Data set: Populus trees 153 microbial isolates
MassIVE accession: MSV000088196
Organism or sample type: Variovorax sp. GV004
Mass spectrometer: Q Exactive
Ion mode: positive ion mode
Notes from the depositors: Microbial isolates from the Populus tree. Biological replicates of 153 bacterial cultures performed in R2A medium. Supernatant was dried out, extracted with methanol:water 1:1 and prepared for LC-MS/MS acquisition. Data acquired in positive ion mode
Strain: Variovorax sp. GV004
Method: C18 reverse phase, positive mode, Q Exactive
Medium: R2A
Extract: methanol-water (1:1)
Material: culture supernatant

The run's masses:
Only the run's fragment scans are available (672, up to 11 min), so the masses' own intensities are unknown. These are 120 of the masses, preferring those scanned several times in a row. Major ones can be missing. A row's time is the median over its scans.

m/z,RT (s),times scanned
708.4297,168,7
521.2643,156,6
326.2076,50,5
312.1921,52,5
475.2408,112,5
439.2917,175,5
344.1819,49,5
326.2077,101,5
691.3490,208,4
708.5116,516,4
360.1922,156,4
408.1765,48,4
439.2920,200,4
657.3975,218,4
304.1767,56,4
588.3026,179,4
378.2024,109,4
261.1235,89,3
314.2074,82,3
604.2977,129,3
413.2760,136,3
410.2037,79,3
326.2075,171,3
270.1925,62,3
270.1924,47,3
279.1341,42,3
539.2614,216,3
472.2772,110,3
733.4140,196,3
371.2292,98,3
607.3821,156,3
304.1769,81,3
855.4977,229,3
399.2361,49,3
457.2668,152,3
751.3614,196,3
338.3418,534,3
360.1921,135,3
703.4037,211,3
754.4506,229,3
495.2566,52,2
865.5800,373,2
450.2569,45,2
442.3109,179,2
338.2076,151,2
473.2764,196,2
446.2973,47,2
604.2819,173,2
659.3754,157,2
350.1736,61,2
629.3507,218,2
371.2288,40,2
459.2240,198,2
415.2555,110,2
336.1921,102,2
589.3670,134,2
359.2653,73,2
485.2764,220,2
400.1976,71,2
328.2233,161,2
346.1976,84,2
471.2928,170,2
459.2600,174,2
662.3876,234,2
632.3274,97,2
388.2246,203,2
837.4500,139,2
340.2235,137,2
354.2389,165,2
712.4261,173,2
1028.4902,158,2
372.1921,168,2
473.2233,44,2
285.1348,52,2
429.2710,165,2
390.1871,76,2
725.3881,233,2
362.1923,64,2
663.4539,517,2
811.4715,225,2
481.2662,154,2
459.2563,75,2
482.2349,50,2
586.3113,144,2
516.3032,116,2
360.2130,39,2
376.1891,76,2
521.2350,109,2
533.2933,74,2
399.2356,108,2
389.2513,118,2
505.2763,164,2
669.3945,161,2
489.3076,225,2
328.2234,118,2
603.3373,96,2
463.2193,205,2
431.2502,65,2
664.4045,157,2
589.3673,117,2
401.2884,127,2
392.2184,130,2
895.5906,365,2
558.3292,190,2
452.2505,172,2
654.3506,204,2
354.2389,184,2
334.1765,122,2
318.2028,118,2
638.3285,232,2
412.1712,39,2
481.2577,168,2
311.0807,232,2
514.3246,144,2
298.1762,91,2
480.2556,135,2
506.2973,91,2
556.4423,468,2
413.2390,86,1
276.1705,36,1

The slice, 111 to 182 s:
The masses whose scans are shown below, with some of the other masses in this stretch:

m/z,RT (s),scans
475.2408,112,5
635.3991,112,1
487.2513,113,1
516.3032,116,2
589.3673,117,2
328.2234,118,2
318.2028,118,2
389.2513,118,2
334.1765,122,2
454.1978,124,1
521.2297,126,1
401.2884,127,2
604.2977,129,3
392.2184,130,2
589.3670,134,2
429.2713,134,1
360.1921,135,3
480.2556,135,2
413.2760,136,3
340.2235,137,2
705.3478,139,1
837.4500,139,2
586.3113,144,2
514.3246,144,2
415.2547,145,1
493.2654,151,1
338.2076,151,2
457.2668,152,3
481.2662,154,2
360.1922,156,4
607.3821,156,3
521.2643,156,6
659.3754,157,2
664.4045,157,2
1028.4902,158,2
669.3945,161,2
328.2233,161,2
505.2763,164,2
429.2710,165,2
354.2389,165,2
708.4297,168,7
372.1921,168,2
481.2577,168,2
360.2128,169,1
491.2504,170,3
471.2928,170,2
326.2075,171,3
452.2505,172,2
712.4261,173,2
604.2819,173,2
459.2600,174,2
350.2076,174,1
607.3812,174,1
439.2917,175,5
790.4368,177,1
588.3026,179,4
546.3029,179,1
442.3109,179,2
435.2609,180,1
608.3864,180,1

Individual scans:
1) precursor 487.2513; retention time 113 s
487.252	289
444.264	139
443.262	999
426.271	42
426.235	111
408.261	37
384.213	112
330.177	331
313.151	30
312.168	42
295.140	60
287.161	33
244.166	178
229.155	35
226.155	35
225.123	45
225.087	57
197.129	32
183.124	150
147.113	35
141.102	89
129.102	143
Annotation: Losses from the precursor: CO2 to 443.262. Low-mass fragments fit 141.102 C7H13N2O+.

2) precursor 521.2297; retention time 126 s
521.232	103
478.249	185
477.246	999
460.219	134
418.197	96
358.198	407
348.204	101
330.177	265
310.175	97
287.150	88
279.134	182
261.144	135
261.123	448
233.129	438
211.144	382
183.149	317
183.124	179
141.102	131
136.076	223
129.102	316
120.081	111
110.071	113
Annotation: Low-mass fragments fit 141.102 C7H13N2O+, 136.076 C8H10NO+, 110.071 C5H8N3+.

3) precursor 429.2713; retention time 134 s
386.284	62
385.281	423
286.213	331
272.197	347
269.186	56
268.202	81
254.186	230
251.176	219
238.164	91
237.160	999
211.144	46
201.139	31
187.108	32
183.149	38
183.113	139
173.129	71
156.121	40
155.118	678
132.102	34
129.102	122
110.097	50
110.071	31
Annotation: Ion formula probably C20H37N4O6+.
Peaks: 110.097 C7H12N+ | 155.118 C8H15N2O+ | 173.129 C8H17N2O2+ | 183.113 C9H15N2O2+ | 211.144 C11H19N2O2+ | 237.160 C13H21N2O2+ (C7H16N2O4 lost) | 251.176 C14H23N2O2+ (C6H14N2O4 lost) | 254.186 C13H24N3O2+ (C7H13NO4 lost) | 268.202 C14H26N3O2+ (C6H11NO4 lost) | 269.186 C14H25N2O3+ (C6H12N2O3 lost) | 272.197 C13H26N3O3+ (C7H11NO3 lost) | 286.213 C14H28N3O3+ (C6H9NO3 lost) | 385.281 C19H37N4O4+ (CO2 lost)

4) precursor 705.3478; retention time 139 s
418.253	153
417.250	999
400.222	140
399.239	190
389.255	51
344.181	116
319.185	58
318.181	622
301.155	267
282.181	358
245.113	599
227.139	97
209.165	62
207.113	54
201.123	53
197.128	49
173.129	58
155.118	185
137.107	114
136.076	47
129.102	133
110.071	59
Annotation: Low-mass fragments fit 173.129 C8H17N2O2+, 155.118 C8H15N2O+, 137.107 C8H13N2+, 110.071 C5H8N3+.

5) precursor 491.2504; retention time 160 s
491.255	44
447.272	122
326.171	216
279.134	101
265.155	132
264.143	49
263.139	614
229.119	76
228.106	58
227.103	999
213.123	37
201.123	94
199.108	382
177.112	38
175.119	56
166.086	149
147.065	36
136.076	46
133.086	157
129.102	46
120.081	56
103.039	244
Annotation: C24H35N4O7+; most likely C24H34N4O7 as [M+H]+. No structure assigned.
Peaks: 103.039 C4H7O3+ | 136.076 C8H10NO+ | 166.086 C9H12NO2+ | 175.119 C6H15N4O2+ | 199.108 C9H15N2O3+ | 201.123 C9H17N2O3+ | 227.103 C10H15N2O4+ | 229.119 C10H17N2O4+ | 263.139 C14H19N2O3+ | 265.155 C14H21N2O3+ | 279.134 C14H19N2O4+ | 326.171 C15H24N3O5+ (C9H11NO2 lost) | 491.255 precursor

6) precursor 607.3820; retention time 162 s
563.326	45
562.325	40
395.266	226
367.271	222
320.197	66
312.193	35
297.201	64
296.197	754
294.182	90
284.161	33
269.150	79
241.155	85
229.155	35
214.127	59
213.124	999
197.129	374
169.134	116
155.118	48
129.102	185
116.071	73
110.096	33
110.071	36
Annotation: [M+H]+ of C30H50N6O7; a weak lead is CC(C)C(NC(=O)C1CCCN1)C(=O)NC(C(=O)NC(C(=O)N1CCCC1C(=O)N1CCCC1C(=O)O)C(C)C)C(C)C or something close to it. Likely class: Polypeptides.
Peaks: 116.071 C5H10NO2+ | 155.118 C8H15N2O+ | 169.134 C9H17N2O+ | 197.129 C10H17N2O2+ | 213.124 C10H17N2O3+ | 241.155 C12H21N2O3+ | 269.150 C13H21N2O4+ | 294.182 C15H24N3O3+ | 296.197 C15H26N3O3+ | 320.197 C17H26N3O3+ | 395.266 C20H35N4O4+

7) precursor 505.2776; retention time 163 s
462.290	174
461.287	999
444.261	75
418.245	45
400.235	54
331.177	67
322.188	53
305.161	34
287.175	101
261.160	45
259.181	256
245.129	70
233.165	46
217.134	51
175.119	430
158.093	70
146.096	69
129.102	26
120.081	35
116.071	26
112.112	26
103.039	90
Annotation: C24H37N6O6+; most likely C24H36N6O6 as [M+H]+. No structure assigned.
Peaks: 103.039 C4H7O3+ | 146.096 C10H12N+ | 158.093 C6H12N3O2+ | 175.119 C6H15N4O2+ | 217.134 C13H17N2O+ | 233.165 C14H21N2O+ | 245.129 C14H17N2O2+ | 259.181 C16H23N2O+ | 261.160 C15H21N2O2+ | 287.175 C17H23N2O2+ | 322.188 C15H24N5O3+ (C9H13NO3 lost) | 331.177 C17H23N4O3+ (C7H14N2O3 lost) | 400.235 C21H30N5O3+ (C3H7NO3 lost) | 418.245 C21H32N5O4+ (C3H5NO2 lost) | 444.261 C23H34N5O4+ (CH3NO2 lost) | 461.287 C23H37N6O4+ (CO2 lost)

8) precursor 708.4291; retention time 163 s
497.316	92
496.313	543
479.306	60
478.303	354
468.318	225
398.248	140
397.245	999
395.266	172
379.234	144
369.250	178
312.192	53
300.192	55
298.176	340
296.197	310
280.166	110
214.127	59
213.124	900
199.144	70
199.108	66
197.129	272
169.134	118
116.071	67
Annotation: Likely CC(C)C(NC(=O)C(NC(=O)C1CCCN1C(=O)C(N)C(C)O)C(C)C)C(=O)NC(C(=O)N1CCCC1C(=O)N1CCCC1C(=O)O)C(C)C or a close isomer (C34H57N7O9, [M+H]+). Likely class: Polypeptides.
Peaks: 116.071 C5H10NO2+ | 169.134 C9H17N2O+ | 197.129 C10H17N2O2+ | 199.108 C9H15N2O3+ | 199.144 C10H19N2O2+ | 213.124 C10H17N2O3+ | 280.166 C14H22N3O3+ | 296.197 C15H26N3O3+ | 298.176 C14H24N3O4+ | 300.192 C14H26N3O4+ | 312.192 C15H26N3O4+ | 395.266 C20H35N4O4+ | 496.313 C24H42N5O6+

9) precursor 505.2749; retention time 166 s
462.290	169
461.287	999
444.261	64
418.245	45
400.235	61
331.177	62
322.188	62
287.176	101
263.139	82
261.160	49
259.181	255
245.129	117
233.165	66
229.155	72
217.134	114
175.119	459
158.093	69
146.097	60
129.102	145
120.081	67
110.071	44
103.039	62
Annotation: Ion formula probably C24H37N6O6+.
Peaks: 103.039 C4H7O3+ | 110.071 C5H8N3+ | 146.097 C10H12N+ | 158.093 C6H12N3O2+ | 175.119 C6H15N4O2+ | 217.134 C13H17N2O+ | 229.155 C11H21N2O3+ | 233.165 C14H21N2O+ | 245.129 C14H17N2O2+ | 259.181 C16H23N2O+ | 261.160 C15H21N2O2+ | 263.139 C14H19N2O3+ | 287.176 C17H23N2O2+ | 322.188 C15H24N5O3+ (C9H13NO3 lost) | 331.177 C17H23N4O3+ (C7H14N2O3 lost) | 400.235 C21H30N5O3+ (C3H7NO3 lost) | 418.245 C21H32N5O4+ (C3H5NO2 lost) | 444.261 C23H34N5O4+ (CH3NO2 lost) | 461.287 C23H37N6O4+ (CO2 lost)

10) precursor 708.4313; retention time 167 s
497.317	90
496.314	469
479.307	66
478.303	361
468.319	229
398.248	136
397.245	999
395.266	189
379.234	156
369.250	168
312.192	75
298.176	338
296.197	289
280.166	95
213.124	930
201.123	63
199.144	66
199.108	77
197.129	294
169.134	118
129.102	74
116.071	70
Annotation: Likely CC(C)C(NC(=O)C(NC(=O)C1CCCN1C(=O)C(N)C(C)O)C(C)C)C(=O)NC(C(=O)N1CCCC1C(=O)N1CCCC1C(=O)O)C(C)C or a close isomer (C34H57N7O9, [M+H]+).
Peaks: 116.071 C5H10NO2+ | 169.134 C9H17N2O+ | 197.129 C10H17N2O2+ | 199.108 C9H15N2O3+ | 199.144 C10H19N2O2+ | 201.123 C9H17N2O3+ | 213.124 C10H17N2O3+ | 280.166 C14H22N3O3+ | 296.197 C15H26N3O3+ | 298.176 C14H24N3O4+ | 496.314 C24H42N5O6+

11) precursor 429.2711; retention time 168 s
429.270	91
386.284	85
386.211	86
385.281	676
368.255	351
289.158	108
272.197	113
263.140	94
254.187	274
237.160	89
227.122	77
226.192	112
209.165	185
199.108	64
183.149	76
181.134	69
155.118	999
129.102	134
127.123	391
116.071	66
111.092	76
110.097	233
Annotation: Ion formula probably C20H37N4O6+.
Peaks: 110.097 C7H12N+ | 111.092 C6H11N2+ | 116.071 C5H10NO2+ | 127.123 C7H15N2+ | 155.118 C8H15N2O+ | 181.134 C10H17N2O+ | 183.149 C10H19N2O+ | 199.108 C9H15N2O3+ | 209.165 C12H21N2O+ | 226.192 C12H24N3O+ | 237.160 C13H21N2O2+ (C7H16N2O4 lost) | 254.187 C13H24N3O2+ (C7H13NO4 lost) | 272.197 C13H26N3O3+ (C7H11NO3 lost) | 368.255 C19H34N3O4+ (CH3NO2 lost) | 385.281 C19H37N4O4+ (CO2 lost) | 429.270 precursor

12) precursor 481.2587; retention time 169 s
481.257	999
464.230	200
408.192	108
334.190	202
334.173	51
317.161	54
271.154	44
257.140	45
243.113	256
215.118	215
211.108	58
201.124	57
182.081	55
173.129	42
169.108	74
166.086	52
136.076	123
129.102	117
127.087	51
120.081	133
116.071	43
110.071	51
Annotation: Ion formula probably C25H33N6O4+.
Peaks: 110.071 C5H8N3+ | 116.071 C5H10NO2+ | 127.087 C6H11N2O+ | 136.076 C8H10NO+ | 166.086 C9H12NO2+ | 169.108 C7H13N4O+ | 173.129 C8H17N2O2+ | 182.081 C9H12NO3+ | 201.124 C9H17N2O3+ | 211.108 C10H15N2O3+ | 215.118 C13H15N2O+ | 243.113 C14H15N2O2+ | 257.140 C14H17N4O+ | 317.161 C16H21N4O3+ (C9H12N2O lost) | 408.192 C23H26N3O4+ (C2H7N3 lost) | 464.230 C25H30N5O4+ (NH3 lost) | 481.257 precursor

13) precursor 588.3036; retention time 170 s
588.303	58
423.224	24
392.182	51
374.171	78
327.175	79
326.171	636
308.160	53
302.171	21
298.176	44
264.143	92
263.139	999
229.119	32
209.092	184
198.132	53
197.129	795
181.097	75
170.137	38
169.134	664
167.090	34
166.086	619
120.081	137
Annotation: Likely CC(C)C(NC(=O)C1CCCN1)C(=O)NC(CCC(=O)O)C(=O)N1CCCC1C(=O)NC(Cc1ccccc1)C(=O)O or a close isomer (C29H41N5O8, [M+H]+). Likely class: Polypeptides.
Peaks: 166.086 C9H12NO2+ | 169.134 C9H17N2O+ | 181.097 C9H13N2O2+ | 197.129 C10H17N2O2+ | 209.092 C10H13N2O3+ | 263.139 C14H19N2O3+ | 298.176 C14H24N3O4+ | 308.160 C15H22N3O4+ | 326.171 C15H24N3O5+ | 374.171 C19H24N3O5+ | 392.182 C19H26N3O6+ (C10H16N2O2 lost) | 588.303 precursor

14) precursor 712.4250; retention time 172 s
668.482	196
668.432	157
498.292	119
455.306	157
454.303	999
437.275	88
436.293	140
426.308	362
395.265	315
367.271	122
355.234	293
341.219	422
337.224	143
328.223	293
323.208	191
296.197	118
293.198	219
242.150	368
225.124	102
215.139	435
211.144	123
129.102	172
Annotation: No confident match or formula.

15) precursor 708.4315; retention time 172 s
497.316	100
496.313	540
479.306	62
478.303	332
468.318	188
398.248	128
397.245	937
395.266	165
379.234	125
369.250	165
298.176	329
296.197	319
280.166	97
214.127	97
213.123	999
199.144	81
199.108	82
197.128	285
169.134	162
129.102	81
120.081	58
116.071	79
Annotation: Likely CC(C)C(NC(=O)C(NC(=O)C1CCCN1C(=O)C(N)C(C)O)C(C)C)C(=O)NC(C(=O)N1CCCC1C(=O)N1CCCC1C(=O)O)C(C)C or a close isomer (C34H57N7O9, [M+H]+).
Peaks: 116.071 C5H10NO2+ | 169.134 C9H17N2O+ | 197.128 C10H17N2O2+ | 199.108 C9H15N2O3+ | 199.144 C10H19N2O2+ | 213.123 C10H17N2O3+ | 280.166 C14H22N3O3+ | 296.197 C15H26N3O3+ | 298.176 C14H24N3O4+ | 369.250 C18H33N4O4+ | 496.313 C24H42N5O6+

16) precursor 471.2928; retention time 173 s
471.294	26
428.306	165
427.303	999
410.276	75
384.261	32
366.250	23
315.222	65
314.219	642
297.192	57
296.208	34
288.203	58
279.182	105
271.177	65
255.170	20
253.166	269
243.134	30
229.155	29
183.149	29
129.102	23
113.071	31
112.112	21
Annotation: Losses from the precursor: CO2 to 427.303.

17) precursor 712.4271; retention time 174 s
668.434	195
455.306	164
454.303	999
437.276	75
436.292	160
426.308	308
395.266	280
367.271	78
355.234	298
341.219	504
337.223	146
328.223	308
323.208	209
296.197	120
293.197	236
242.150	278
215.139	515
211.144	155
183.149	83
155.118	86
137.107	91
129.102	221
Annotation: Ion formula probably C33H58N7O10+. A better scan would help confirm this.
Peaks: 137.107 C8H13N2+ | 155.118 C8H15N2O+ | 183.149 C10H19N2O+ | 211.144 C11H19N2O2+ | 215.139 C10H19N2O3+ | 242.150 C11H20N3O3+ | 293.197 C15H25N4O2+ | 296.197 C15H26N3O3+ | 323.208 C16H27N4O3+ | 328.223 C16H30N3O4+ | 668.434 C32H58N7O8+ (CO2 lost)

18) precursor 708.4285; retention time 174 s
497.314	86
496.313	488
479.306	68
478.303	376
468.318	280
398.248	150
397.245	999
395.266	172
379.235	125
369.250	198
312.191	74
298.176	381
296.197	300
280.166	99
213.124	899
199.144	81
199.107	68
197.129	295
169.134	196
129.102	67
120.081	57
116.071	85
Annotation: Likely CC(C)C(NC(=O)C(NC(=O)C1CCCN1C(=O)C(N)C(C)O)C(C)C)C(=O)NC(C(=O)N1CCCC1C(=O)N1CCCC1C(=O)O)C(C)C or a close isomer (C34H57N7O9, [M+H]+). Likely class: Polypeptides.
Peaks: 116.071 C5H10NO2+ | 169.134 C9H17N2O+ | 197.129 C10H17N2O2+ | 199.107 C9H15N2O3+ | 199.144 C10H19N2O2+ | 213.124 C10H17N2O3+ | 280.166 C14H22N3O3+ | 296.197 C15H26N3O3+ | 298.176 C14H24N3O4+ | 379.235 C19H31N4O4+ | 496.313 C24H42N5O6+

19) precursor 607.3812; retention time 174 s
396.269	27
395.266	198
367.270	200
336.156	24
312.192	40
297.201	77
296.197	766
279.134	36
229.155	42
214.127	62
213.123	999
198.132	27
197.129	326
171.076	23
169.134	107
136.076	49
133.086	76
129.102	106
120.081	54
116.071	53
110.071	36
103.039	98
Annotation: [M+H]+ of C30H50N6O7; a weak lead is CC(C)C(NC(=O)C1CCCN1)C(=O)NC(C(=O)NC(C(=O)N1CCCC1C(=O)N1CCCC1C(=O)O)C(C)C)C(C)C or something close to it.
Peaks: 103.039 C4H7O3+ | 116.071 C5H10NO2+ | 136.076 C8H10NO+ | 169.134 C9H17N2O+ | 197.129 C10H17N2O2+ | 213.123 C10H17N2O3+ | 229.155 C11H21N2O3+ | 296.197 C15H26N3O3+ | 395.266 C20H35N4O4+

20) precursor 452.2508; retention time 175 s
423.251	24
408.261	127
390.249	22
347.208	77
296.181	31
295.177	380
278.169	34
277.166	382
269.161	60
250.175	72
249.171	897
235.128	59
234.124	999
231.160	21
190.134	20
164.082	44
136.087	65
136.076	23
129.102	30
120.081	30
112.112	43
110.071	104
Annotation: Ion formula probably C21H34N5O6+.
Peaks: 110.071 C5H8N3+ | 112.112 C7H14N+ | 136.087 C7H10N3+ | 164.082 C8H10N3O+ | 234.124 C12H16N3O2+ | 249.171 C13H21N4O+ | 269.161 C12H21N4O3+ (C9H13NO3 lost) | 277.166 C14H21N4O2+ (C7H13NO4 lost) | 295.177 C14H23N4O3+ (C7H11NO3 lost) | 347.208 C18H27N4O3+ (C3H7NO3 lost) | 408.261 C20H34N5O4+ (CO2 lost)

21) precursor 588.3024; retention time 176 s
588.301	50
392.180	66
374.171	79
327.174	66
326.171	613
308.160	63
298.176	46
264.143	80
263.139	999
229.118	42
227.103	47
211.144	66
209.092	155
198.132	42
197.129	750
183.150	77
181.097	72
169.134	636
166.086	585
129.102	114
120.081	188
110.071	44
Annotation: Likely CC(C)C(NC(=O)C1CCCN1)C(=O)NC(CCC(=O)O)C(=O)N1CCCC1C(=O)NC(Cc1ccccc1)C(=O)O or a close isomer (C29H41N5O8, [M+H]+). Likely class: Polypeptides.
Peaks: 110.071 C5H8N3+ | 166.086 C9H12NO2+ | 169.134 C9H17N2O+ | 181.097 C9H13N2O2+ | 183.150 C10H19N2O+ | 197.129 C10H17N2O2+ | 209.092 C10H13N2O3+ | 211.144 C11H19N2O2+ | 227.103 C10H15N2O4+ | 229.118 C10H17N2O4+ | 263.139 C14H19N2O3+ | 298.176 C14H24N3O4+ | 308.160 C15H22N3O4+ | 326.171 C15H24N3O5+ | 374.171 C19H24N3O5+ | 392.180 C19H26N3O6+ (C10H16N2O2 lost) | 588.301 precursor

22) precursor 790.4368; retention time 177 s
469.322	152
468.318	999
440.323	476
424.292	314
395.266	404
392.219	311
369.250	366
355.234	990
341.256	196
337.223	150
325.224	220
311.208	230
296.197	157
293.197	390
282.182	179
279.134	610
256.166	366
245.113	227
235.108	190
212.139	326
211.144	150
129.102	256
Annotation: Ion formula probably C38H60N7O11+. The call may need more than this one scan.
Peaks: 211.144 C11H19N2O2+ | 212.139 C10H18N3O2+ | 235.108 C12H15N2O3+ | 245.113 C10H17N2O5+ | 256.166 C12H22N3O3+ | 279.134 C14H19N2O4+ | 282.182 C14H24N3O3+ | 296.197 C15H26N3O3+ | 341.256 C17H33N4O3+ | 395.266 C20H35N4O4+

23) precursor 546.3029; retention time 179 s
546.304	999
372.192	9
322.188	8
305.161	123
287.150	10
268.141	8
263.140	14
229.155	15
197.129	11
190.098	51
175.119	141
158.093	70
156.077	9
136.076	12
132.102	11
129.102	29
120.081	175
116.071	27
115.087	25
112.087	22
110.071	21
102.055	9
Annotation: Low-mass fragments fit 158.093 C6H12N3O2+, 156.077 C6H10N3O2+, 136.076 C8H10NO+, 132.102 C6H14NO2+, 116.071 C5H10NO2+, 115.087 C5H11N2O+, 112.087 C5H10N3+, 110.071 C5H8N3+. Tentative formulas, best first: C26H40N7O6+ 0.08.

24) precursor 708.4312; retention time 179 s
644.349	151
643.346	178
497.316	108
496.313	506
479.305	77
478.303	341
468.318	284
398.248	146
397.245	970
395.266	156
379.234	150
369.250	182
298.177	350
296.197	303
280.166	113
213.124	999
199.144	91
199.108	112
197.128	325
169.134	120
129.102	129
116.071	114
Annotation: Likely CC(C)C(NC(=O)C(NC(=O)C1CCCN1C(=O)C(N)C(C)O)C(C)C)C(=O)NC(C(=O)N1CCCC1C(=O)N1CCCC1C(=O)O)C(C)C or a close isomer (C34H57N7O9, [M+H]+).
Peaks: 116.071 C5H10NO2+ | 169.134 C9H17N2O+ | 197.128 C10H17N2O2+ | 199.108 C9H15N2O3+ | 199.144 C10H19N2O2+ | 213.124 C10H17N2O3+ | 280.166 C14H22N3O3+ | 296.197 C15H26N3O3+ | 369.250 C18H33N4O4+ | 395.266 C20H35N4O4+ | 496.313 C24H42N5O6+

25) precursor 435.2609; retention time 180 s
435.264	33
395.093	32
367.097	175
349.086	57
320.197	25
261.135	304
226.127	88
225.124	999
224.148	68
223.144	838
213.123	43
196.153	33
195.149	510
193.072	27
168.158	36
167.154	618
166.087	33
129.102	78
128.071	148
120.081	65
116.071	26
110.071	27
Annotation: C22H35N4O5+; most likely C22H34N4O5 as [M+H]+. No structure assigned.
Peaks: 128.071 C6H10NO2+ | 167.154 C10H19N2+ | 195.149 C11H19N2O+ | 213.123 C10H17N2O3+ | 223.144 C12H19N2O2+ | 225.124 C11H17N2O3+ | 261.135 C13H17N4O2+ (C9H18O3 lost) | 435.264 precursor

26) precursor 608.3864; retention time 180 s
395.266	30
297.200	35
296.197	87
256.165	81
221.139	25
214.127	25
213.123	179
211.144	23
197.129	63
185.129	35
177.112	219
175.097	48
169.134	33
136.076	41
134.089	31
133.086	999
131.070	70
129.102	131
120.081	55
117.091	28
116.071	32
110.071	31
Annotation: [M+NH4]+ of C26H54O14, probably HO-PEG13-OH, OCCOCCOCCOCCOCCOCCOCCOCCOCCOCCOCCOCCOCCO.
Peaks: 131.070 C6H11O3+ | 133.086 C6H13O3+ from *CCOCCOCCO | 175.097 C8H15O4+ | 177.112 C8H17O4+ from *CCOCCOCCOCCO
Ranked candidates for C26H54O14 [M+NH4]+: HO-PEG13-OH, OCCOCCOCCOCCOCCOCCOCCOCCOCCOCCOCCOCCOCCO, p=85% | other, p=15%

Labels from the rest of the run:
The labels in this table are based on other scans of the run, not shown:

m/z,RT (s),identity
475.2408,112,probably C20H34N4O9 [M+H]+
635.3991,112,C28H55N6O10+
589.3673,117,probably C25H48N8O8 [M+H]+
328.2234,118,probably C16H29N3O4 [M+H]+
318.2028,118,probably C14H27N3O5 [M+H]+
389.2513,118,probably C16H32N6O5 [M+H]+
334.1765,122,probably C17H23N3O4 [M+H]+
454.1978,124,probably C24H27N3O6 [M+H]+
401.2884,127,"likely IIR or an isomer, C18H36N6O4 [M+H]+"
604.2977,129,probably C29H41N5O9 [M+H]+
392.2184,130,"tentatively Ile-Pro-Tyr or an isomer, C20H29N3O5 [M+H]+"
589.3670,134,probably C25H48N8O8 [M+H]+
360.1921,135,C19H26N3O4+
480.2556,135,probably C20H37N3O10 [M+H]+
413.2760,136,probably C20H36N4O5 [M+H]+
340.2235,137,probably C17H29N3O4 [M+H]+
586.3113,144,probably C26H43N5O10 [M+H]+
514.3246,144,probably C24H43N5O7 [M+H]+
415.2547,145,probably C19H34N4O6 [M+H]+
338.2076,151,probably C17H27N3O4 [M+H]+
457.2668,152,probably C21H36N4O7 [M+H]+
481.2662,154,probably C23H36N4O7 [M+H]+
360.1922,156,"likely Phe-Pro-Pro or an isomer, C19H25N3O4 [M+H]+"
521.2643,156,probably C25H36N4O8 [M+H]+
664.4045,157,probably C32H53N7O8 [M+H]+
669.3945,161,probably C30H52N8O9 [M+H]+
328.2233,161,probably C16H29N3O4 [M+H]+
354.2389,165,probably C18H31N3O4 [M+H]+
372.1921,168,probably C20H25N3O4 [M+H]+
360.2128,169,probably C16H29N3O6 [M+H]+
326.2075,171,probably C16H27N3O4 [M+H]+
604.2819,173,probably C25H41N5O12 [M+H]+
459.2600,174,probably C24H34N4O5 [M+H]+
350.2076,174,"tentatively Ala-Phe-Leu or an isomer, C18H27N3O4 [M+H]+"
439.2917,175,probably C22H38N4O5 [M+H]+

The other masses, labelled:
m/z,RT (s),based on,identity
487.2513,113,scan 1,unlabelled
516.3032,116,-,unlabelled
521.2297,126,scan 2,unlabelled
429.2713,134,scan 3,tentatively C20H37N4O6+
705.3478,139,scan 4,unlabelled
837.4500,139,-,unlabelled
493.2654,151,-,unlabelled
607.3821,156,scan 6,"tentatively CC(C)C(NC(=O)C1CCCN1)C(=O)NC(C(=O)NC(C(=O)N1CCCC1C(=O)N1CCCC1C(=O)O)C(C)C)C(C)C or an isomer, C30H50N6O7 [M+H]+"
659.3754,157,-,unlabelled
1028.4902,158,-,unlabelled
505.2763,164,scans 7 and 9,probably C24H36N6O6 [M+H]+
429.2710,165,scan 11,tentatively C20H37N4O6+
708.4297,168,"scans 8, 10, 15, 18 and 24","likely CC(C)C(NC(=O)C(NC(=O)C1CCCN1C(=O)C(N)C(C)O)C(C)C)C(=O)NC(C(=O)N1CCCC1C(=O)N1CCCC1C(=O)O)C(C)C or an isomer, C34H57N7O9 [M+H]+"
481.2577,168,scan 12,tentatively C25H33N6O4+
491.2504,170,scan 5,probably C24H34N4O7 [M+H]+
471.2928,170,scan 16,unlabelled
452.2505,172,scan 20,tentatively C21H34N5O6+
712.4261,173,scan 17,tentatively C33H58N7O10+
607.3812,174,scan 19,"tentatively CC(C)C(NC(=O)C1CCCN1)C(=O)NC(C(=O)NC(C(=O)N1CCCC1C(=O)N1CCCC1C(=O)O)C(C)C)C(C)C or an isomer, C30H50N6O7 [M+H]+"
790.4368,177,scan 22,tentatively C38H60N7O11+
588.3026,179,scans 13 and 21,"likely CC(C)C(NC(=O)C1CCCN1)C(=O)NC(CCC(=O)O)C(=O)N1CCCC1C(=O)NC(Cc1ccccc1)C(=O)O or an isomer, C29H41N5O8 [M+H]+"
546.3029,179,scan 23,unlabelled
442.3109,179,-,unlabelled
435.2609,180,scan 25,probably C22H34N4O5 [M+H]+
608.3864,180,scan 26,"likely HO-PEG13-OH, C26H54O14 [M+NH4]+, usually a lab contaminant"